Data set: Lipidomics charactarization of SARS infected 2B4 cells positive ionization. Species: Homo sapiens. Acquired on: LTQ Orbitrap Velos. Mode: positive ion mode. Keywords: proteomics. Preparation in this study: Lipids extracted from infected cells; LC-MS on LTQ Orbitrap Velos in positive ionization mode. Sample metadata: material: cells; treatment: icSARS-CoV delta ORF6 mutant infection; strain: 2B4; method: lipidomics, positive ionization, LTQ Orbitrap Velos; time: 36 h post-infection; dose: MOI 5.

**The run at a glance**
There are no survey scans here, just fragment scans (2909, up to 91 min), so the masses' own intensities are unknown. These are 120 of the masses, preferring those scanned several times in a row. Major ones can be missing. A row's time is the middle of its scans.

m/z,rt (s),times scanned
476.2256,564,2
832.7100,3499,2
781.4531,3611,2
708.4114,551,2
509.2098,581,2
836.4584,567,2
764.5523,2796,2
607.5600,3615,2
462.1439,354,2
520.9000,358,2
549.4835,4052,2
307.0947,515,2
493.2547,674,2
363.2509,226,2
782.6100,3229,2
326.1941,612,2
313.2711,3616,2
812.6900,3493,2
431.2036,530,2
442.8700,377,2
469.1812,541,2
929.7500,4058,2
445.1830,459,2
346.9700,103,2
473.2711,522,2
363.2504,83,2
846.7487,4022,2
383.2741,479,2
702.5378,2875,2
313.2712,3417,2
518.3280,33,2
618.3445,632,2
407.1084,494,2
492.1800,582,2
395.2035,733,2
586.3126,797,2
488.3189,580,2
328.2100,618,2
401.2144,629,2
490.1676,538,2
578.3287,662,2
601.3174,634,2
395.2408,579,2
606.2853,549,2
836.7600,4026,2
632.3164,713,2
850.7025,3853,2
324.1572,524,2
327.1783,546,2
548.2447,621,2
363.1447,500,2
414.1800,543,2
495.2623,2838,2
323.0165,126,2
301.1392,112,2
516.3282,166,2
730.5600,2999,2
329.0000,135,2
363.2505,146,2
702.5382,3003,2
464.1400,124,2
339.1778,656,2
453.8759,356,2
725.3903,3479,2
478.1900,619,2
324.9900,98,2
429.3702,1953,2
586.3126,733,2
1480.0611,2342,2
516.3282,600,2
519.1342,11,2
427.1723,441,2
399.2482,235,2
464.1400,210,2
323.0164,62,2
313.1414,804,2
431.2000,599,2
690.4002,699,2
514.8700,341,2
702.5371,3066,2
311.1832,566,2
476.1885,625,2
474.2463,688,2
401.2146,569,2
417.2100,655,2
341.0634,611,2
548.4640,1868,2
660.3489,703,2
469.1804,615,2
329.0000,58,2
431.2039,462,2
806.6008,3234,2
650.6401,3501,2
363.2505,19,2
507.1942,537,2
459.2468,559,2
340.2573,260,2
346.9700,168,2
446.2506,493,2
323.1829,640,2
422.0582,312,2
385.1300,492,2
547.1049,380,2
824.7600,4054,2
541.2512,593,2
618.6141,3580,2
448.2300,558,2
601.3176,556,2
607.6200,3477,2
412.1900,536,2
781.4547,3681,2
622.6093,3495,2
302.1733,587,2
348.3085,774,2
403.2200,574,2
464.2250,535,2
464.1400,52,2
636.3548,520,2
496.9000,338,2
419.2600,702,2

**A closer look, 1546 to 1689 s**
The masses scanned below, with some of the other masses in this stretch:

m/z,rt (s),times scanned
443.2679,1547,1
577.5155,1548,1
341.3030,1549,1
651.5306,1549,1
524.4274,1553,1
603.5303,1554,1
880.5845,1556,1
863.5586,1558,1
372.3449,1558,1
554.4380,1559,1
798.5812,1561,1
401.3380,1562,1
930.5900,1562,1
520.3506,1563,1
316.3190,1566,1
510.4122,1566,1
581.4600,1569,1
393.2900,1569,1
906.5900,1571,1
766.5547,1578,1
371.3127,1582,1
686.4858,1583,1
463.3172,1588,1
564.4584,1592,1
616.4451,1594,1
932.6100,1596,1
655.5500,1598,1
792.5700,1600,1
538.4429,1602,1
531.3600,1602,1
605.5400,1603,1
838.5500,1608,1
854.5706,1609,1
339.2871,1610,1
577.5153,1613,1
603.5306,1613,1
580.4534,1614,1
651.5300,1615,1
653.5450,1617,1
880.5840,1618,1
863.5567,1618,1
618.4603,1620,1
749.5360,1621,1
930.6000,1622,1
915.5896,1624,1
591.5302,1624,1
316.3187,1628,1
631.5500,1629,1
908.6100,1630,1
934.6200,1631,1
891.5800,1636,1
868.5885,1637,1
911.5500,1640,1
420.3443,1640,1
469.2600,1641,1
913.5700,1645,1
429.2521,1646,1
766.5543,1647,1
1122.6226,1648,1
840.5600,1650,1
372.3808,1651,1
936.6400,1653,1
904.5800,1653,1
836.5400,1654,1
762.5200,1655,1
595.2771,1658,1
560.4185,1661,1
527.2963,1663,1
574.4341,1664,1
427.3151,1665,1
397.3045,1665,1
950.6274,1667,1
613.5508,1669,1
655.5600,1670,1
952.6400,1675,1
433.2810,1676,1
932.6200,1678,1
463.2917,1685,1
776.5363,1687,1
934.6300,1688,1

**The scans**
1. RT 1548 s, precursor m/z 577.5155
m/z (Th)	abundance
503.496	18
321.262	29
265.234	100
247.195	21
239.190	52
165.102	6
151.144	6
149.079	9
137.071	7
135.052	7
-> Ion formula C37H69O4+; adduct and structure open. This scan alone may not settle the call.

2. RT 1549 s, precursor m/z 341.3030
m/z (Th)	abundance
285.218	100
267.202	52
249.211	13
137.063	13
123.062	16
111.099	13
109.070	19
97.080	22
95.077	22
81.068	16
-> Tentative composition C21H41O3+. This scan alone may not settle the call. Some main peaks are unassigned, so the spectrum may be mixed.

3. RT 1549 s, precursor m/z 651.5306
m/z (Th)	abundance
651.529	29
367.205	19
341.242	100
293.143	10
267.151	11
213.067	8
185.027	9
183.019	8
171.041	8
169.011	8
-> Likely formula C43H72O5 ([M+H-H2O]+, ion C43H71O4+). This scan alone may not settle the call. Estimated probability 0.88.
Peak assignments: 651.529 = C43H71O4+ (precursor); 341.242 = C23H33O2+; 213.067 = C17H9+; 171.041 = C11H7O2+

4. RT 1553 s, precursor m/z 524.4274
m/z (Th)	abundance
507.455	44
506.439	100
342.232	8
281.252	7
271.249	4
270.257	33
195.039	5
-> Tentative composition C31H58NO5+. This scan alone may not settle the call.

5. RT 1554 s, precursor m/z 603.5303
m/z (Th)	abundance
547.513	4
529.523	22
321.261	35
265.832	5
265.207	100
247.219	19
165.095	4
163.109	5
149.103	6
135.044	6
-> Ion formula C39H71O4+; adduct and structure open. This scan alone may not settle the call.

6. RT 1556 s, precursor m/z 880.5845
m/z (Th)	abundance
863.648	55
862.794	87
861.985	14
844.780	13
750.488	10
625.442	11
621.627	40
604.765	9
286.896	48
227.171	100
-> Tentative composition C45H87NO13P+. This scan alone may not settle the call. Some main peaks are unassigned, so the spectrum may be mixed.

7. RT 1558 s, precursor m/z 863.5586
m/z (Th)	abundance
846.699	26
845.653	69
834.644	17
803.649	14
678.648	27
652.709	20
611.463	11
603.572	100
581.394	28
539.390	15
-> Tentative composition C45H84O13P+. This scan alone may not settle the call.

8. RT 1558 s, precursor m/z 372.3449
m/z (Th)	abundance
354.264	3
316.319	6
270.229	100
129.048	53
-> Tentative composition C22H46NO3+. This scan alone may not settle the call. Some main peaks are unassigned, so the spectrum may be mixed.

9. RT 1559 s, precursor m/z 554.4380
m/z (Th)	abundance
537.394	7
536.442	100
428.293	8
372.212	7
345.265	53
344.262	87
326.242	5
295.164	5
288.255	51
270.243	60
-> Tentative composition C32H60NO6+. This scan alone may not settle the call.

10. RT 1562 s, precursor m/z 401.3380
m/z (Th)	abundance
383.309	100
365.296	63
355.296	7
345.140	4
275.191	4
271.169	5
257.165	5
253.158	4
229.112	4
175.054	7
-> Tentative composition C27H45O2+. This scan alone may not settle the call. Some main peaks are unassigned, so the spectrum may be mixed.

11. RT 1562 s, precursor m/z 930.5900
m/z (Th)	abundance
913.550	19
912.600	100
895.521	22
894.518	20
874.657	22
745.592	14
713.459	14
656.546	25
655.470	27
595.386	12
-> Tentative composition C49H87NO13P+. What was isolated is the M+2 isotope of that ion.

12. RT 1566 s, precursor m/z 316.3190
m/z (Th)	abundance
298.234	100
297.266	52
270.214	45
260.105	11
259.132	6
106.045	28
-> Tentative composition C19H42NO2+. This scan alone may not settle the call.

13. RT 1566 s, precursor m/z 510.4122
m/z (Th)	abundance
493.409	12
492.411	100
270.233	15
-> Tentative composition C30H56NO5+. This scan alone may not settle the call. Some main peaks are unassigned, so the spectrum may be mixed.

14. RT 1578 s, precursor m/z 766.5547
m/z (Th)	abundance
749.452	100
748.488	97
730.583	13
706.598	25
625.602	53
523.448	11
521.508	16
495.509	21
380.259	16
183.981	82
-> Tentative composition C40H81NO10P+.

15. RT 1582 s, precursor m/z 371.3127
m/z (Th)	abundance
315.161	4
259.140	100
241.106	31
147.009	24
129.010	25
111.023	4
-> Ion formula C22H43O4+; adduct and structure open. This scan alone may not settle the call. Some main peaks are unassigned, so the spectrum may be mixed.

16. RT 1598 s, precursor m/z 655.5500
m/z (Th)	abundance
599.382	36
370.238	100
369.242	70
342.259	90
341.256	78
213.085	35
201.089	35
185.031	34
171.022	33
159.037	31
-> No confident formula. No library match.

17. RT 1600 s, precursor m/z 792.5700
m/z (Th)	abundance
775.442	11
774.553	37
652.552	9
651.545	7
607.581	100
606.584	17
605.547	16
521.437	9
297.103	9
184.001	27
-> Probably PS 36:0, C42H82NO10P, as [M+H]+. This scan alone may not settle the call. Estimated probability 0.87.
Peak assignments: 774.553 = C42H81NO9P+ (H2O lost); 605.547 = C39H73O4+ (C3H10NO6P lost); 521.437 = C29H61O7+

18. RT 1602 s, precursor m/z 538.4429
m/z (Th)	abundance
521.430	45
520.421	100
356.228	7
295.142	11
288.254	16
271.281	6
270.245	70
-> Tentative composition C32H60NO5+. This scan alone may not settle the call.

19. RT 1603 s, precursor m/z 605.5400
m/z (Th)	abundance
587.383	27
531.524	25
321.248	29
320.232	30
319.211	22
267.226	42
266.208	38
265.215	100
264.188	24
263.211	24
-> Tentative composition C39H73O4+. This scan alone may not settle the call.

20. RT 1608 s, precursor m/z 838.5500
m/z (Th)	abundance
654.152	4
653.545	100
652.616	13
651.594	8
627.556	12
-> Tentative composition C46H79NO10P+. What was isolated is the M+2 isotope of that ion. Estimated probability 0.60.

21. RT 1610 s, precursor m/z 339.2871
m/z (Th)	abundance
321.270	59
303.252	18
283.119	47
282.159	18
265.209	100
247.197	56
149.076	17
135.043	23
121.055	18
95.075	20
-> Tentative composition C21H39O3+. This scan alone may not settle the call.

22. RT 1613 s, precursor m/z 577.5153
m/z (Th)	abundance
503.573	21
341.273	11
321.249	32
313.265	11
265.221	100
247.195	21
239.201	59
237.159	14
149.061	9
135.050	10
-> Tentative composition C37H69O4+. This scan alone may not settle the call.

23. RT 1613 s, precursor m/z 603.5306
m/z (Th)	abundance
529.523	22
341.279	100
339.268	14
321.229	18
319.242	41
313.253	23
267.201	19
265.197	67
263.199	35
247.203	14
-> Ion formula C39H71O4+; adduct and structure open. This scan alone may not settle the call.

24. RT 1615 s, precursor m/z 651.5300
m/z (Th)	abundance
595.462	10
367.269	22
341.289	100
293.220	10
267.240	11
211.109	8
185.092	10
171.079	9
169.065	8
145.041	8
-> Tentative composition C43H71O4+. This scan alone may not settle the call. Some main peaks are unassigned, so the spectrum may be mixed.

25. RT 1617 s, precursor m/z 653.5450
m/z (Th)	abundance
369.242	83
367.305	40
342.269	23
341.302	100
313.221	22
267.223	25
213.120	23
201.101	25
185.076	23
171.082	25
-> Ion formula C43H73O4+; adduct and structure open. This scan alone may not settle the call.

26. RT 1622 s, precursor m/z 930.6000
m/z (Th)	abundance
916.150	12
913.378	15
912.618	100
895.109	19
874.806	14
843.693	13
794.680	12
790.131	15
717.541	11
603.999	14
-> Tentative composition C49H89NO13P+. This scan alone may not settle the call. Some main peaks are unassigned, so the spectrum may be mixed.

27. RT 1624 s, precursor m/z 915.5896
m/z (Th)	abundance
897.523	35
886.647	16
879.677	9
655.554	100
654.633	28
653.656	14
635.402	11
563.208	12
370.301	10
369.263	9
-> Tentatively the lipid PI 40:4 (C49H87O13P, [M+H]+). Estimated probability 0.58.
Peak assignments: 653.656 = C46H85O+; 369.263 = C21H37O5+

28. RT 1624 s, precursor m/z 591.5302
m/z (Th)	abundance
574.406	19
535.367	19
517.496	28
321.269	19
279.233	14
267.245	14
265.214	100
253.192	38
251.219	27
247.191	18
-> Tentative composition C38H71O4+. Estimated probability 0.69.
Peak assignments: 517.496 = C35H65O2+ (C3H6O2 lost); 279.233 = C18H31O2+; 265.214 = C17H29O2+; 253.192 = C19H25+; 247.191 = C13H27O4+

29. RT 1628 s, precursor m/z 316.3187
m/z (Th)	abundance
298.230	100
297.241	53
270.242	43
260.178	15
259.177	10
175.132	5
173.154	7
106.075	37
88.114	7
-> Tentative composition C19H42NO2+.

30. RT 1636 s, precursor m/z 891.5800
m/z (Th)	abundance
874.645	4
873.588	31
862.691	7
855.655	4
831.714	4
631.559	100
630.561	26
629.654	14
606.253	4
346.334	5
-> Tentatively the lipid PI 38:2 (C47H87O13P, [M+H]+). This ion alone may not settle the call. Estimated probability 0.69.
Peak assignments: 873.588 = C47H86O12P+ (H2O lost); 629.654 = C44H85O+

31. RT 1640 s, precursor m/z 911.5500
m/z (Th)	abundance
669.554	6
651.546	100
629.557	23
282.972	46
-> Tentatively the lipid PI 38:3 (C47H85O13P, [M+Na]+). This scan alone may not settle the call. Estimated probability 0.65.

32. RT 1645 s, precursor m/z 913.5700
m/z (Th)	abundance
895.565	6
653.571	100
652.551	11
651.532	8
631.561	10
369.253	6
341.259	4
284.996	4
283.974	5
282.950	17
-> Likely formula C47H87O13P ([M+Na]+, ion C47H87NaO13P+). This scan alone may not settle the call. Estimated probability 0.75.
Peak assignments: 895.565 = C47H85NaO12P+ (H2O lost)

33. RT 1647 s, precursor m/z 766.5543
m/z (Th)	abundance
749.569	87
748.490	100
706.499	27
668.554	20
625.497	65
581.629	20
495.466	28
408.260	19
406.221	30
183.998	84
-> Tentative composition C40H81NO10P+. This scan alone may not settle the call. Estimated probability 0.70.
Peak assignments: 706.499 = C37H73NO9P+ (C3H8O lost); 668.554 = C36H79NO7P+ (C4H2O3 lost); 183.998 = C3H7NO6P+

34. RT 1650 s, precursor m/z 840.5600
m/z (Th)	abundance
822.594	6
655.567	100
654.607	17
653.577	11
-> Likely formula C46H82NO10P ([M+H]+, ion C46H83NO10P+). Estimated probability 0.90.
Peak assignments: 655.567 = C43H75O4+ (C3H8NO6P lost)

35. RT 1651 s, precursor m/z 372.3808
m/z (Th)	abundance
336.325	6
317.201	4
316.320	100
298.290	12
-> Tentative composition C23H50NO2+. This scan alone may not settle the call. Estimated probability 0.74.
Peak assignments: 316.320 = C19H42NO2+ (C4H8 lost)

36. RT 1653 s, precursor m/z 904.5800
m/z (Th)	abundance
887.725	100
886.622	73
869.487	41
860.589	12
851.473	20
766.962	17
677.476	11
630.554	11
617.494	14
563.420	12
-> Tentative composition C47H87NO13P+. This scan alone may not settle the call. Some main peaks are unassigned, so the spectrum may be mixed.

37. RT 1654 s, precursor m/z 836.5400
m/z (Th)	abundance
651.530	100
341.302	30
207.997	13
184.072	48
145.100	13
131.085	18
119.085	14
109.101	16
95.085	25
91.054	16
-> phosphatidylserine; PS 40:6; C46H78NO10P; [M+H]+.
Peak assignments: 341.302 = C21H41O3+; 145.100 = C11H13+; 131.085 = C10H11+; 119.085 = C9H11+; 109.101 = C8H13+; 95.085 = C7H11+; 91.054 = C7H7+

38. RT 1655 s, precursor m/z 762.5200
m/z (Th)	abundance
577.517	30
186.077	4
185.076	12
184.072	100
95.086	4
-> Lipid: PS 34:1 (C40H76NO10P, [M+H]+). Sum composition; the individual chains are not resolved.
Peak assignments: 577.517 = C37H69O4+ (C3H8NO6P lost)

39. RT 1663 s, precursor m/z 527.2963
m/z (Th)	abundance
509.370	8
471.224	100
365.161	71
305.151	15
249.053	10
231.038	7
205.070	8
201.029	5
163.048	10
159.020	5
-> Tentative composition C31H43O7+. This scan alone may not settle the call.

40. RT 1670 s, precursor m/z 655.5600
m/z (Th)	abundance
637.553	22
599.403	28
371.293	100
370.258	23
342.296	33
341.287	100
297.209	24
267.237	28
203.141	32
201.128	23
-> Tentative composition C43H75O4+. This scan alone may not settle the call.

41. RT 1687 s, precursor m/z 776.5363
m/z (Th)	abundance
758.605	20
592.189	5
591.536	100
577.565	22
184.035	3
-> Lipid: PS 35:1 (C41H78NO10P, [M+H]+). Only the total of carbons and double bonds is known.
Peak assignments: 591.536 = C38H71O4+ (C3H8NO6P lost)

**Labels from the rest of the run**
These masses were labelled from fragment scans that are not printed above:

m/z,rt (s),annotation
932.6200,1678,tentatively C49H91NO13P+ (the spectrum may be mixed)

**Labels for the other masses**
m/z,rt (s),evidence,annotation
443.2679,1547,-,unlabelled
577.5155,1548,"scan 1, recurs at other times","probably C37H69O4+ (perhaps background, or a peak's tail)"
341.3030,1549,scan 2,tentatively C21H41O3+ (the spectrum may be mixed)
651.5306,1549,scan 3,probably C43H72O5 [M+H-H2O]+
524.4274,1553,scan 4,tentatively C31H58NO5+
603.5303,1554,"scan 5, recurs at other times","probably C39H71O4+ (perhaps background, or a peak's tail)"
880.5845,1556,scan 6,tentatively C45H87NO13P+ (the spectrum may be mixed)
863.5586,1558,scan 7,tentatively C45H84O13P+
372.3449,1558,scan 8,tentatively C22H46NO3+ (the spectrum may be mixed)
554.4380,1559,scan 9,tentatively C32H60NO6+
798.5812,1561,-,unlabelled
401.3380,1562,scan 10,tentatively C27H45O2+ (the spectrum may be mixed)
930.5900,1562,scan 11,perhaps an isotope peak of C49H87NO13P+
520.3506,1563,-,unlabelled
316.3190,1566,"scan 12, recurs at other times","tentatively C19H42NO2+ (perhaps background, or a peak's tail)"
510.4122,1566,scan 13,tentatively C30H56NO5+ (the spectrum may be mixed)
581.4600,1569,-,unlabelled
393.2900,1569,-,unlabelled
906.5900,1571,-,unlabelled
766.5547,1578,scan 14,tentatively C40H81NO10P+
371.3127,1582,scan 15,probably C22H43O4+ (the spectrum may be mixed)
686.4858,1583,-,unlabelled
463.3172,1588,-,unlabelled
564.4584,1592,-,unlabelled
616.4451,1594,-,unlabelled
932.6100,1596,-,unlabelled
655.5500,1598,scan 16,unlabelled
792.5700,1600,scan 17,"likely PS 36:0, C42H82NO10P [M+H]+"
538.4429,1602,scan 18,tentatively C32H60NO5+
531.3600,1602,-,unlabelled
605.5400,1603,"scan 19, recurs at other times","tentatively C39H73O4+ (perhaps background, or a peak's tail)"
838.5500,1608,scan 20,perhaps an isotope peak of C46H79NO10P+
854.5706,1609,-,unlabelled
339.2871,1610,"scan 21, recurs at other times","tentatively C21H39O3+ (perhaps background, or a peak's tail)"
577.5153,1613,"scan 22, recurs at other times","tentatively C37H69O4+ (perhaps background, or a peak's tail)"
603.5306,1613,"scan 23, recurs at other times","probably C39H71O4+ (perhaps background, or a peak's tail)"
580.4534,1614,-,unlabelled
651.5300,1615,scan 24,tentatively C43H71O4+ (the spectrum may be mixed)
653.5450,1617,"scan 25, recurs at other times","probably C43H73O4+ (perhaps background, or a peak's tail)"
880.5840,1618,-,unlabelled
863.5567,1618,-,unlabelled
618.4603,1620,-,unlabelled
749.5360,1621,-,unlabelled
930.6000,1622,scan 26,tentatively C49H89NO13P+ (the spectrum may be mixed)
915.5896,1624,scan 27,"tentatively PI 40:4, C49H87O13P [M+H]+"
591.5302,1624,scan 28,tentatively C38H71O4+
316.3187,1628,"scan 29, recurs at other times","tentatively C19H42NO2+ (perhaps background, or a peak's tail)"
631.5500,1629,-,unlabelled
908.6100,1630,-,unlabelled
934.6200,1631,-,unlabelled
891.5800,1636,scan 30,"tentatively PI 38:2, C47H87O13P [M+H]+"
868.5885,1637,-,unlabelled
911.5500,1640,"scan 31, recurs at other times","tentatively PI 38:3, C47H85O13P [M+Na]+ (perhaps background, or a peak's tail)"
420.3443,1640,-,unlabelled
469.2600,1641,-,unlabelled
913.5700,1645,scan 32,probably C47H87O13P [M+Na]+
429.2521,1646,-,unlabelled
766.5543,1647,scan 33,tentatively C40H81NO10P+
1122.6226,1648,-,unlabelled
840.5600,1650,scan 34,probably C46H82NO10P [M+H]+
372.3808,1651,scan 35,tentatively C23H50NO2+
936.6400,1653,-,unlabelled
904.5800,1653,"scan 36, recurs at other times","tentatively C47H87NO13P+ (the spectrum may be mixed) (perhaps background, or a peak's tail)"
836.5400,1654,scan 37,"PS 40:6, C46H78NO10P [M+H]+"
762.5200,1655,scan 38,"PS 34:1, C40H76NO10P [M+H]+"
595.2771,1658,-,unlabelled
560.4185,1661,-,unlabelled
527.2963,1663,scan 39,tentatively C31H43O7+
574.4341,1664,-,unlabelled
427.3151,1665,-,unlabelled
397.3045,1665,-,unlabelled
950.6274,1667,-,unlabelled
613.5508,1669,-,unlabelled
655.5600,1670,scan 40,tentatively C43H75O4+
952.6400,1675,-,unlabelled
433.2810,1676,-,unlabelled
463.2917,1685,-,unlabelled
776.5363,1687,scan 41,"PS 35:1, C41H78NO10P [M+H]+"
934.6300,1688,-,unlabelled